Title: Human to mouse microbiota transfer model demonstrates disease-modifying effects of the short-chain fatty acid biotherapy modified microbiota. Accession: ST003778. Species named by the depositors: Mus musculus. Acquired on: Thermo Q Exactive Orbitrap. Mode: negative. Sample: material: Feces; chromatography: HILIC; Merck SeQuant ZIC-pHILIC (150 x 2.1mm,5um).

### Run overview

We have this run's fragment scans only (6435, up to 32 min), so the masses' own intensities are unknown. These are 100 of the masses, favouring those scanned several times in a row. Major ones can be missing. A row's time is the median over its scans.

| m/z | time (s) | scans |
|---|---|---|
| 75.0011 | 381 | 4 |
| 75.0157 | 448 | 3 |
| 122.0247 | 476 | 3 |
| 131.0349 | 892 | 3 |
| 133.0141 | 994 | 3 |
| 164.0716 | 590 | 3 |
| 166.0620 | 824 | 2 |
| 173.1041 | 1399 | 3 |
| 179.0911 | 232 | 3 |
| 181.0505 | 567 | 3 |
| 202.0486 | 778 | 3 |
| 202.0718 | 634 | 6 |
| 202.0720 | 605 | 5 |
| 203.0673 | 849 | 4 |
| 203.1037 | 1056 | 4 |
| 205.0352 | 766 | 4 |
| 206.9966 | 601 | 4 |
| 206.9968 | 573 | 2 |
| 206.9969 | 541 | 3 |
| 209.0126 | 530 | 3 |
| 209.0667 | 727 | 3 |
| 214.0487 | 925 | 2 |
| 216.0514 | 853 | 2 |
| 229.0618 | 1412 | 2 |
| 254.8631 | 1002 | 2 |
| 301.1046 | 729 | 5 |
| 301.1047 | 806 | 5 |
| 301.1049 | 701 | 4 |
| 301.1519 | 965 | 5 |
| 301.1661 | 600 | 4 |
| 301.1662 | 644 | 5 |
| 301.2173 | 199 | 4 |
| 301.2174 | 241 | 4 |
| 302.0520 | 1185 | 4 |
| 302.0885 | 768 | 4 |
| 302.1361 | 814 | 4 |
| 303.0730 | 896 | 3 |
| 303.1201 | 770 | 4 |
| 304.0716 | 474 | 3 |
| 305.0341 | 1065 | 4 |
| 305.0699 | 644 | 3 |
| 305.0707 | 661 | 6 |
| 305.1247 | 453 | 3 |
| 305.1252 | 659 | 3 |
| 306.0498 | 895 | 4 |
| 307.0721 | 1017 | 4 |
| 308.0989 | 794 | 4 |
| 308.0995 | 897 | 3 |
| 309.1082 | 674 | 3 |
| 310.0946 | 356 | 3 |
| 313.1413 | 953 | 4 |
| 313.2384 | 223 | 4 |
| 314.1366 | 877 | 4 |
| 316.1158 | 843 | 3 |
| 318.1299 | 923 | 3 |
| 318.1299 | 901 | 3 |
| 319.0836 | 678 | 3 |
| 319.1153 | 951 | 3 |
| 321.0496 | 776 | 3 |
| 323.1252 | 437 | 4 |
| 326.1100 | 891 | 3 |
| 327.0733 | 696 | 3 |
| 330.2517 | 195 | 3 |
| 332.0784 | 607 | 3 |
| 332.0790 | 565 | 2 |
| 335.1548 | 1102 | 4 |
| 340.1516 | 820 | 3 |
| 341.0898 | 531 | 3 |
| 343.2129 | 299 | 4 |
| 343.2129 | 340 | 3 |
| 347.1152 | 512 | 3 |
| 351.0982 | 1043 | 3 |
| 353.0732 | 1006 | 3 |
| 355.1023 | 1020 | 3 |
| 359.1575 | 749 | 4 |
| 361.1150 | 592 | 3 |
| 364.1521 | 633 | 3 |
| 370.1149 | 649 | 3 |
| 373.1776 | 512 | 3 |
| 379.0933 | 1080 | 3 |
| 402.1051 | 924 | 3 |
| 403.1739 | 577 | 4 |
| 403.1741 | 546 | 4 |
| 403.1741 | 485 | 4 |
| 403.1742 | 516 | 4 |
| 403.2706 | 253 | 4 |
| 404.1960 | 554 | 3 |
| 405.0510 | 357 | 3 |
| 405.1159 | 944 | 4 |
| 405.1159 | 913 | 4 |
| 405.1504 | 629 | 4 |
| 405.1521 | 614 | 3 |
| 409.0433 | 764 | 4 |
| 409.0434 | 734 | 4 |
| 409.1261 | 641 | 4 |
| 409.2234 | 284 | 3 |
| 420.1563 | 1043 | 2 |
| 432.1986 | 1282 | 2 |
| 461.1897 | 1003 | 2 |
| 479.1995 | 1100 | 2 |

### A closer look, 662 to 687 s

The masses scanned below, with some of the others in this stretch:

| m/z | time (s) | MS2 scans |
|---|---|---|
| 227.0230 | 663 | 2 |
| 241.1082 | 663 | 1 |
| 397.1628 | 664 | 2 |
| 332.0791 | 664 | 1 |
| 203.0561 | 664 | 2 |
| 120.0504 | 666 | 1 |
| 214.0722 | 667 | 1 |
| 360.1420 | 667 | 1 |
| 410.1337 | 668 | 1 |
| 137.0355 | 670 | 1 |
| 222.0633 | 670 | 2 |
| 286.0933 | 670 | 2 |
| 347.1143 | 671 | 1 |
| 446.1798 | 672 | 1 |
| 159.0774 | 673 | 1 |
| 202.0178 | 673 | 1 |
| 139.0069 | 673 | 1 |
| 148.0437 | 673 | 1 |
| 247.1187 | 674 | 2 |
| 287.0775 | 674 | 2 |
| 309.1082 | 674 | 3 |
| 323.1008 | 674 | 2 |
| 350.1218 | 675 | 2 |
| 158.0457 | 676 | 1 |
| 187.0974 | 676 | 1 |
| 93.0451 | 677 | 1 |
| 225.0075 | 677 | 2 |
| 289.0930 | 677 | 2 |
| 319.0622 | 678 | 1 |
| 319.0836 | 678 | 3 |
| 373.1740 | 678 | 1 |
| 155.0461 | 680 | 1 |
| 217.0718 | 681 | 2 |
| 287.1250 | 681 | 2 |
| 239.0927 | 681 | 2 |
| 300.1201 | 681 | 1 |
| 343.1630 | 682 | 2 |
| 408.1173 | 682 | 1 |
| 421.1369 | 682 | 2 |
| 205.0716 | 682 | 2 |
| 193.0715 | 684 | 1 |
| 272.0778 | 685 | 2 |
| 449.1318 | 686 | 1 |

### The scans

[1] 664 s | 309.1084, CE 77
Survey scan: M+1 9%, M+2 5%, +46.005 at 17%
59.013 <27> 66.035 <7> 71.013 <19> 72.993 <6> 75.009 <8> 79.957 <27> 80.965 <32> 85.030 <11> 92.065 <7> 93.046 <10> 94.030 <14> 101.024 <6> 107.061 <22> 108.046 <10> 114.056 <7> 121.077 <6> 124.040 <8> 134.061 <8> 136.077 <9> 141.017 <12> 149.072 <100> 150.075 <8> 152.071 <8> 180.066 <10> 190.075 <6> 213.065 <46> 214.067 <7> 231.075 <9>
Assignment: [M-H]- of C14H18N2O6; a weak lead is Glutamyltyrosine, NC(CCC(=O)NC(Cc1ccc(O)cc1)C(=O)O)C(=O)O or something close to it. The call may need more than this one scan. Confidence 0.51.
Peak formulas, by exact mass:
- m/z 59.013 C2H3O2-
- m/z 66.035 C4H4N-
- m/z 71.013 C3H3O2-
- m/z 72.993 C2HO3-
- m/z 75.009 C2H3O3-
- m/z 85.030 C4H5O2-
- m/z 93.046 C5H5N2-
- m/z 94.030 C5H4NO-
- m/z 101.024 C4H5O3-
- m/z 107.061 C6H7N2-
- m/z 108.046 C6H6NO-
- m/z 114.056 C5H8NO2-
- m/z 121.077 C7H9N2-
- m/z 124.040 C6H6NO2-
- m/z 134.061 C8H8NO-
- m/z 136.077 C8H10NO-
- m/z 149.072 C8H9N2O-
- m/z 152.071 C8H10NO2-
- m/z 180.066 C9H10NO3-
- m/z 213.065 C9H11NO5-•
Structure candidates for C14H18N2O6 [M-H]-, most likely first:
- 26% Glutamyltyrosine, NC(CCC(=O)NC(Cc1ccc(O)cc1)C(=O)O)C(=O)O
- 7% alpha-Glutamyl-Tyrosine, NC(CCC(=O)O)C(=O)NC(Cc1ccc(O)cc1)C(=O)O
- 67% something else

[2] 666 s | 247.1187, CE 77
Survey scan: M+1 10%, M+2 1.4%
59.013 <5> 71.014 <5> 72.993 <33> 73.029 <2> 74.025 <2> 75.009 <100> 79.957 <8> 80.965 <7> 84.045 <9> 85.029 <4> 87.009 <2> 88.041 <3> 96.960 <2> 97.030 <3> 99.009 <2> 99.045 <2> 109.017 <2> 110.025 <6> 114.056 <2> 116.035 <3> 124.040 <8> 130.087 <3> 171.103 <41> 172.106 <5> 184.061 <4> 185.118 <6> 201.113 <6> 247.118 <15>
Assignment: Composition C11H19O6-; not identified further. Confidence 1.00.
Peak formulas, by exact mass:
- m/z 59.013 C2H3O2-
- m/z 71.014 C3H3O2-
- m/z 72.993 C2HO3-
- m/z 75.009 C2H3O3-
- m/z 171.103 C9H15O3-
- m/z 185.118 C10H17O3-
- m/z 201.113 C10H17O4-
- m/z 247.118 precursor

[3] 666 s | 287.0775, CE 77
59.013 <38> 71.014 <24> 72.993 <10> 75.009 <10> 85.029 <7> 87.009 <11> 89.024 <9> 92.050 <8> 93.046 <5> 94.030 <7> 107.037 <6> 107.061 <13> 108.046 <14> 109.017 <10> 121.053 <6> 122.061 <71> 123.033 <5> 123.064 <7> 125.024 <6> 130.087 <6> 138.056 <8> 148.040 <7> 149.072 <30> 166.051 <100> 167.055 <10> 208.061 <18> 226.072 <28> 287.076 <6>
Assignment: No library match. No confident formula. Low-mass fragments fit 138.056 C7H8NO2-, 125.024 C6H5O3-, 122.061 C7H8NO-, 108.046 C6H6NO-, 107.061 C6H7N2-, 94.030 C5H4NO-, 92.050 C6H6N-, 89.024 C3H5O3-, 87.009 C3H3O3-, 85.029 C4H5O2-, 75.009 C2H3O3-, 72.993 C2HO3-, 71.014 C3H3O2-, 59.013 C2H3O2-. The spectrum may be mixed.

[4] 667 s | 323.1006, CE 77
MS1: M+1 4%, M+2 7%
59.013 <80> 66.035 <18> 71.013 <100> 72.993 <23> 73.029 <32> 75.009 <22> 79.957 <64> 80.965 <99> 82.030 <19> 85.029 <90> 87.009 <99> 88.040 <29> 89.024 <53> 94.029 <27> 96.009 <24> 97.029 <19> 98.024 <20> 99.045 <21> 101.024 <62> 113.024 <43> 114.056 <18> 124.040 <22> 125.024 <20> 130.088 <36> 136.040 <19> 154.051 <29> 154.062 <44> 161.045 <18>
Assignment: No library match. No confident formula. Low-mass fragments fit 161.045 C6H9O5-, 154.062 C6H8N3O2-, 154.051 C7H8NO3-, 130.088 C6H12NO2-, 125.024 C6H5O3-, 124.040 C6H6NO2-, 114.056 C5H8NO2-, 113.024 C5H5O3-, 101.024 C4H5O3-, 99.045 C5H7O2-, 98.024 C4H4NO2-, 97.029 C5H5O2-, 96.009 C4H2NO2-, 94.029 C5H4NO-, 89.024 C3H5O3-, 88.040 C3H6NO2-, 87.009 C3H3O3-, 85.029 C4H5O2-, 82.030 C4H4NO-, 75.009 C2H3O3-, 73.029 C3H5O2-, 72.993 C2HO3-, 71.013 C3H3O2-, 66.035 C4H4N-, 59.013 C2H3O2-. Possible markers: 161.045 (hexose fragment), 113.024 (hexuronic acid or hexose fragment), 89.024 (lactate).

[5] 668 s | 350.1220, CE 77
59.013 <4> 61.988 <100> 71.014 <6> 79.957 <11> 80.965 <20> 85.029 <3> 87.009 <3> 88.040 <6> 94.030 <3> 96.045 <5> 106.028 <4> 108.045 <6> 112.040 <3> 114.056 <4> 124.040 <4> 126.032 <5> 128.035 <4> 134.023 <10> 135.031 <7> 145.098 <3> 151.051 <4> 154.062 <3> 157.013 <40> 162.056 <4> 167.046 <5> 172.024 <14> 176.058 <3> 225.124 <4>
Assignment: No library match. No confident formula. Low-mass fragments fit 135.031 C5H3N4O-, 108.045 C6H6NO-, 96.045 C5H6NO-, 88.040 C3H6NO2-, 71.014 C3H3O2-. The spectrum may be mixed.

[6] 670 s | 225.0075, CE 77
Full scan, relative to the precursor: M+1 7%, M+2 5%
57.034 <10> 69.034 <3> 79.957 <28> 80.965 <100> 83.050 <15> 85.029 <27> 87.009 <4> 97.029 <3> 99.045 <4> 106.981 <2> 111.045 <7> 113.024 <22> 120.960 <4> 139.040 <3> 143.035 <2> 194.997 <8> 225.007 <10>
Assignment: Likely formula C6H10O7S ([M-H]-, ion C6H9O7S-). Confidence 0.99.
Peak formulas, by exact mass:
- m/z 57.034 C3H5O-
- m/z 80.965 HO3S-
- m/z 83.050 C5H7O-
- m/z 85.029 C4H5O2-
- m/z 99.045 C5H7O2-
- m/z 111.045 C6H7O2-
- m/z 113.024 C5H5O3-
- m/z 120.960 C2HO4S-
- m/z 194.997 C5H7O6S-
- m/z 225.007 precursor

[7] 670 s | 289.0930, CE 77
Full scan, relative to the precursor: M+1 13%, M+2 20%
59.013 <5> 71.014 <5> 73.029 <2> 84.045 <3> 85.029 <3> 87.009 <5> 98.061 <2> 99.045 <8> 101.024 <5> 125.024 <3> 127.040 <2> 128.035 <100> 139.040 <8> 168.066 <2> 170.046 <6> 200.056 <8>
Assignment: Composition C12H17O8-; not identified further. Another ion of the same compound would help confirm this. Much of the strong signal is not assigned to this ion.

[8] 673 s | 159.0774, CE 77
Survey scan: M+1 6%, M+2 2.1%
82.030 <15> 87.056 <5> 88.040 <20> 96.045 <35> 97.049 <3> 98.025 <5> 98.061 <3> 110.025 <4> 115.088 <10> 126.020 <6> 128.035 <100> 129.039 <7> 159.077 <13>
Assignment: Likely formula C6H12N2O3 ([M-H]-, ion C6H11N2O3-). Confidence 1.00. Likely class: Carboxylic acids and derivatives.
Peak formulas, by exact mass:
- m/z 82.030 C4H4NO-
- m/z 87.056 C3H7N2O-
- m/z 88.040 C3H6NO2-
- m/z 96.045 C5H6NO-
- m/z 98.025 C4H4NO2-
- m/z 110.025 C5H4NO2-
- m/z 115.088 C5H11N2O-
- m/z 128.035 C5H6NO3-
- m/z 159.077 precursor
Structure candidates for C6H12N2O3 [M-H]-, most likely first:
- 18% alanyl-L-alanine, CC(N)C(=O)NC(C)C(=O)O
- 7% N5-methylglutamine, CNC(=O)CCC(N)C(=O)O
- 75% something else

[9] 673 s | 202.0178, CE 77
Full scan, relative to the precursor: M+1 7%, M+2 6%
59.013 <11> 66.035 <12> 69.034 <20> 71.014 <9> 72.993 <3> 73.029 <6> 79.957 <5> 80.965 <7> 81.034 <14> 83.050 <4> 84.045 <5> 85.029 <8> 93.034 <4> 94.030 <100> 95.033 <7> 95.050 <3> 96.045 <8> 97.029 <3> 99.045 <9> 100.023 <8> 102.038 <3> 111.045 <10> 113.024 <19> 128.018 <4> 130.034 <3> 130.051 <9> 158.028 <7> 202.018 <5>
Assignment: Ion formula probably C7H8NO4S-. Confidence 0.83.
Peak formulas, by exact mass:
- m/z 59.013 C2H3O2-
- m/z 66.035 C4H4N-
- m/z 69.034 C4H5O-
- m/z 71.014 C3H3O2-
- m/z 73.029 C3H5O2-
- m/z 80.965 HO3S-
- m/z 81.034 C5H5O-
- m/z 84.045 C4H6NO-
- m/z 85.029 C4H5O2-
- m/z 93.034 C6H5O-
- m/z 94.030 C5H4NO-
- m/z 96.045 C5H6NO-
- m/z 99.045 C5H7O2-
- m/z 100.023 C4H6NS-
- m/z 111.045 C6H7O2-
- m/z 113.024 C5H5O3-
- m/z 128.018 C5H6NOS-
- m/z 130.051 C5H8NO3-
- m/z 158.028 C6H8NO2S-
- m/z 202.018 precursor

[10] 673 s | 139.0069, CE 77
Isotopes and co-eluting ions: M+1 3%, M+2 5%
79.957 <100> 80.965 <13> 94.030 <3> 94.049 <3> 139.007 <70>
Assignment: [M-H]- of C3H8O4S, probably 3-hydroxypropane-1-sulfonic acid, O=S(=O)(O)CCCO. Confidence 0.78.
Peak formulas, by exact mass:
- m/z 80.965 HO3S-
- m/z 139.007 precursor
Structure candidates for C3H8O4S [M-H]-, most likely first:
- 78% 3-hydroxypropane-1-sulfonic acid, O=S(=O)(O)CCCO
- 22% something else

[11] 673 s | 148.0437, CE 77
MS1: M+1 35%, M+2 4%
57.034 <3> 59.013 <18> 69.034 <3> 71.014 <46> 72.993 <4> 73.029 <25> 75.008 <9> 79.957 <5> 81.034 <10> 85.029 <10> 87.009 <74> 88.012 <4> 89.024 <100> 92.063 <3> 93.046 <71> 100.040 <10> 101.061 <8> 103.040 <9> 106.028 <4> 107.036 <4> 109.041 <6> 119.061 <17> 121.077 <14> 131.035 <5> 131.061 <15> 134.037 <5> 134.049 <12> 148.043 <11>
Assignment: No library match. No confident formula. Low-mass fragments fit 101.061 C5H9O2-, 100.040 C4H6NO2-, 85.029 C4H5O2-, 73.029 C3H5O2-, 71.014 C3H3O2-, 59.013 C2H3O2-.

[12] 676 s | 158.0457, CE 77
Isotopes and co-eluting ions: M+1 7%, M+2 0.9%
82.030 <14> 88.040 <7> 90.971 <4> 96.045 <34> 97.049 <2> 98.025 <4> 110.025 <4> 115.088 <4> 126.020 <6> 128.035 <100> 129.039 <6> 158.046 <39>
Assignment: Composition C6H8NO4-; not identified further. Confidence 1.00.
Peak formulas, by exact mass:
- m/z 82.030 C4H4NO-
- m/z 88.040 C3H6NO2-
- m/z 96.045 C5H6NO-
- m/z 126.020 C5H4NO3-
- m/z 128.035 C5H6NO3-
- m/z 158.046 precursor

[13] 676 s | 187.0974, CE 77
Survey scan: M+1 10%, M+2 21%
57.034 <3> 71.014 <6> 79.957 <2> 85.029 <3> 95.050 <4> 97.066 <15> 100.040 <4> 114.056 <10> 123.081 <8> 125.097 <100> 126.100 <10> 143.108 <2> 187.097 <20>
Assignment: Azelaic acid, C9H16O4, [M-H]-, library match (level 2). SMILES O=C(O)CCCCCCCC(=O)O Lipid shorthand: FA 9:1;O2. Isomers are not excluded.
Peak formulas, by exact mass:
- m/z 57.034 C3H5O-
- m/z 97.066 C6H9O-
- m/z 123.081 C8H11O-
- m/z 125.097 C8H13O-
- m/z 143.108 C8H15O2-
- m/z 187.097 precursor

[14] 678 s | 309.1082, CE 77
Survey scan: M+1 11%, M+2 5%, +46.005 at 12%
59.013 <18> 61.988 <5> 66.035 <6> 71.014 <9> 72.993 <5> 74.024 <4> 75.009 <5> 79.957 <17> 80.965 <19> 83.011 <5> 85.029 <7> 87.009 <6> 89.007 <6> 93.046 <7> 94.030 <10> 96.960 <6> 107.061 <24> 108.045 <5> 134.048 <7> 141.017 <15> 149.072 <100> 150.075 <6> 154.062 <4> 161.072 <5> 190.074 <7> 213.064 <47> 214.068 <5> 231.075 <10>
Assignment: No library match. Formula candidates: C14H17N2O6- 0.14. Low-mass fragments fit 108.045 C6H6NO-, 107.061 C6H7N2-, 94.030 C5H4NO-, 93.046 C5H5N2-, 87.009 C3H3O3-, 85.029 C4H5O2-, 75.009 C2H3O3-, 71.014 C3H3O2-, 66.035 C4H4N-, 59.013 C2H3O2-.

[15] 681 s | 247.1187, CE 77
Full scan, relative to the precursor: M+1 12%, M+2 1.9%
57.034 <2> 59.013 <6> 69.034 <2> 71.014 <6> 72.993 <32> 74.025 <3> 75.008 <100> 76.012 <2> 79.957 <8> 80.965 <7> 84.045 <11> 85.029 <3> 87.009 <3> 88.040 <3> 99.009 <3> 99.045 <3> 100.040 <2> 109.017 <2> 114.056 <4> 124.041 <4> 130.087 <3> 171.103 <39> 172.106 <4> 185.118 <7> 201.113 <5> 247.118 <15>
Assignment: Composition C11H19O6-; not identified further. Confidence 1.00.
Peak formulas, by exact mass:
- m/z 59.013 C2H3O2-
- m/z 71.014 C3H3O2-
- m/z 72.993 C2HO3-
- m/z 75.008 C2H3O3-
- m/z 171.103 C9H15O3-
- m/z 185.118 C10H17O3-
- m/z 201.113 C10H17O4-
- m/z 247.118 precursor

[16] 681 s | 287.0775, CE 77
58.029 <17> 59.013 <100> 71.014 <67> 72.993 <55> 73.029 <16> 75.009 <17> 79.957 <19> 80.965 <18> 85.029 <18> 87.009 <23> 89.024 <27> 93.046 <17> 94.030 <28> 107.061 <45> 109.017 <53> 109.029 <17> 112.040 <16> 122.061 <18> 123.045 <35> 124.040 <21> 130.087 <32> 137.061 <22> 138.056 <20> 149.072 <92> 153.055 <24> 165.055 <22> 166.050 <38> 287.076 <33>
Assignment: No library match. No confident formula. Low-mass fragments fit 153.055 C8H9O3-, 138.056 C7H8NO2-, 124.040 C6H6NO2-, 123.045 C7H7O2-, 122.061 C7H8NO-, 112.040 C5H6NO2-, 107.061 C6H7N2-, 94.030 C5H4NO-, 93.046 C5H5N2-, 89.024 C3H5O3-, 87.009 C3H3O3-, 85.029 C4H5O2-, 75.009 C2H3O3-, 73.029 C3H5O2-, 72.993 C2HO3-, 71.014 C3H3O2-, 59.013 C2H3O2-, 58.029 C2H4NO-. Possible markers: 89.024 (lactate). The spectrum may be mixed.

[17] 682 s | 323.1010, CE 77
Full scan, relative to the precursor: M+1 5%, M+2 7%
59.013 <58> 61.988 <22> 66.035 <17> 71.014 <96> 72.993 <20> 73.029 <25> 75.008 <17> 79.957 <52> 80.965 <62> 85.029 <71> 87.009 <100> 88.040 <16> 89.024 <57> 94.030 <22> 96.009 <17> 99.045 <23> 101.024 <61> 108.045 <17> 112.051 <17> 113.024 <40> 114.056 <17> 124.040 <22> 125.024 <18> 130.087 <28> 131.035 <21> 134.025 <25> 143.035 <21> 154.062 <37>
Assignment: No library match. Formula candidates: C11H20N2O7P- 0.63. Assuming C11H20N2O7P-: assigned ions: 143.035 C6H7O4-, 134.025 C7H4NO2-, 131.035 C5H7O4-, 130.087 C6H12NO2-, 125.024 C6H5O3-, 124.040 C6H6NO2-, 114.056 C5H8NO2-, 113.024 C5H5O3-, 108.045 C6H6NO-, 101.024 C4H5O3-, 99.045 C5H7O2-, 96.009 C4H2NO2-, 94.030 C5H4NO-, 89.024 C3H5O3-, 88.040 C3H6NO2-, 87.009 C3H3O3-, 85.029 C4H5O2-, 75.008 C2H3O3-, 73.029 C3H5O2-, 72.993 C2HO3-, 71.014 C3H3O2-, 66.035 C4H4N-, 59.013 C2H3O2-.

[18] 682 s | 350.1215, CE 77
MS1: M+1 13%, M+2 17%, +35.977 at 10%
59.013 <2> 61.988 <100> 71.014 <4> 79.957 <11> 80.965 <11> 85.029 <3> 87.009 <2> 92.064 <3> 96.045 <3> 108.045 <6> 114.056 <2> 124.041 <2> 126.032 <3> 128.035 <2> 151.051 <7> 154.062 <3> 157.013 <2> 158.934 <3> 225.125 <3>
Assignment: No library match. Formula candidates: C13H24N3O4S2- 0.31. Low-mass fragments fit 108.045 C6H6NO-.

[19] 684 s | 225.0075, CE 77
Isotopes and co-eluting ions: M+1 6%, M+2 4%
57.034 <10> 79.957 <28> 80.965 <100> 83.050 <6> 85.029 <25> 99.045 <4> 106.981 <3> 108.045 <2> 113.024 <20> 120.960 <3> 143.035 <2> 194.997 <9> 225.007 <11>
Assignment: Composition C6H9O7S-; not identified further. Confidence 0.99.
Peak formulas, by exact mass:
- m/z 57.034 C3H5O-
- m/z 80.965 HO3S-
- m/z 83.050 C5H7O-
- m/z 85.029 C4H5O2-
- m/z 113.024 C5H5O3-
- m/z 194.997 C5H7O6S-
- m/z 225.007 precursor

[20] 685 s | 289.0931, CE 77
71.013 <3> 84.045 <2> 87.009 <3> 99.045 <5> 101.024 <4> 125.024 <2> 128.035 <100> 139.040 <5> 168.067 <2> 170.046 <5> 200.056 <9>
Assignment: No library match. No confident formula. Low-mass fragments fit 170.046 C7H8NO4-, 139.040 C7H7O3-, 128.035 C5H6NO3-, 99.045 C5H7O2-.

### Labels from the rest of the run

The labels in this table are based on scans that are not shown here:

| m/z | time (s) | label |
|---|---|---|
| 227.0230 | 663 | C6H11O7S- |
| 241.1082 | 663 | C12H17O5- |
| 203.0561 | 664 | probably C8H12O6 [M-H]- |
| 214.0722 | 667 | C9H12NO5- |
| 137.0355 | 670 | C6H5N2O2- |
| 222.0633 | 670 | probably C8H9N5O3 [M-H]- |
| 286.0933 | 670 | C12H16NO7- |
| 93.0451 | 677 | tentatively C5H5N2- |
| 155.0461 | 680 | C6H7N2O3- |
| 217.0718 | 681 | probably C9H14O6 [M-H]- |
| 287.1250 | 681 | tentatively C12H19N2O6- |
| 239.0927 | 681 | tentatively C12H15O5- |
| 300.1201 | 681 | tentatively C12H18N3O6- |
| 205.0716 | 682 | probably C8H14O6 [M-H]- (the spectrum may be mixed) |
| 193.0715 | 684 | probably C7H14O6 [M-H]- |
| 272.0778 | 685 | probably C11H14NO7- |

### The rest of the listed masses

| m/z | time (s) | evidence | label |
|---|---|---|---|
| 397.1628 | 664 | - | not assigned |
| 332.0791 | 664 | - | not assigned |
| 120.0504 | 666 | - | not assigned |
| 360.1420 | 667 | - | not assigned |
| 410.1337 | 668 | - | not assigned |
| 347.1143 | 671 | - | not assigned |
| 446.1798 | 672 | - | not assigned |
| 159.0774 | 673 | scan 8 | probably C6H12N2O3 [M-H]- |
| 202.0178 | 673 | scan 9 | tentatively C7H8NO4S- |
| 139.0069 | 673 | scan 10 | likely 3-hydroxypropane-1-sulfonic acid, C3H8O4S [M-H]- |
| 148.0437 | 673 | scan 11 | not assigned |
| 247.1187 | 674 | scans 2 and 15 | C11H19O6- |
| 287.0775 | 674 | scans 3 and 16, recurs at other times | not assigned (perhaps background, or a peak's tail) |
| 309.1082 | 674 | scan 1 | tentatively Glutamyltyrosine or an isomer, C14H18N2O6 [M-H]- |
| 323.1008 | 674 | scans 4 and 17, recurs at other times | not assigned (perhaps background, or a peak's tail) |
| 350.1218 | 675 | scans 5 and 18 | not assigned |
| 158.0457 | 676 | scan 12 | C6H8NO4- |
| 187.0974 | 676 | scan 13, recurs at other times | putatively Azelaic acid, C9H16O4 [M-H]- (perhaps background, or a peak's tail) |
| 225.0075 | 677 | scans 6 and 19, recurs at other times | probably C6H10O7S [M-H]- (perhaps background, or a peak's tail) |
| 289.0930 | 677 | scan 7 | probably C12H17O8- (the spectrum may be mixed) |
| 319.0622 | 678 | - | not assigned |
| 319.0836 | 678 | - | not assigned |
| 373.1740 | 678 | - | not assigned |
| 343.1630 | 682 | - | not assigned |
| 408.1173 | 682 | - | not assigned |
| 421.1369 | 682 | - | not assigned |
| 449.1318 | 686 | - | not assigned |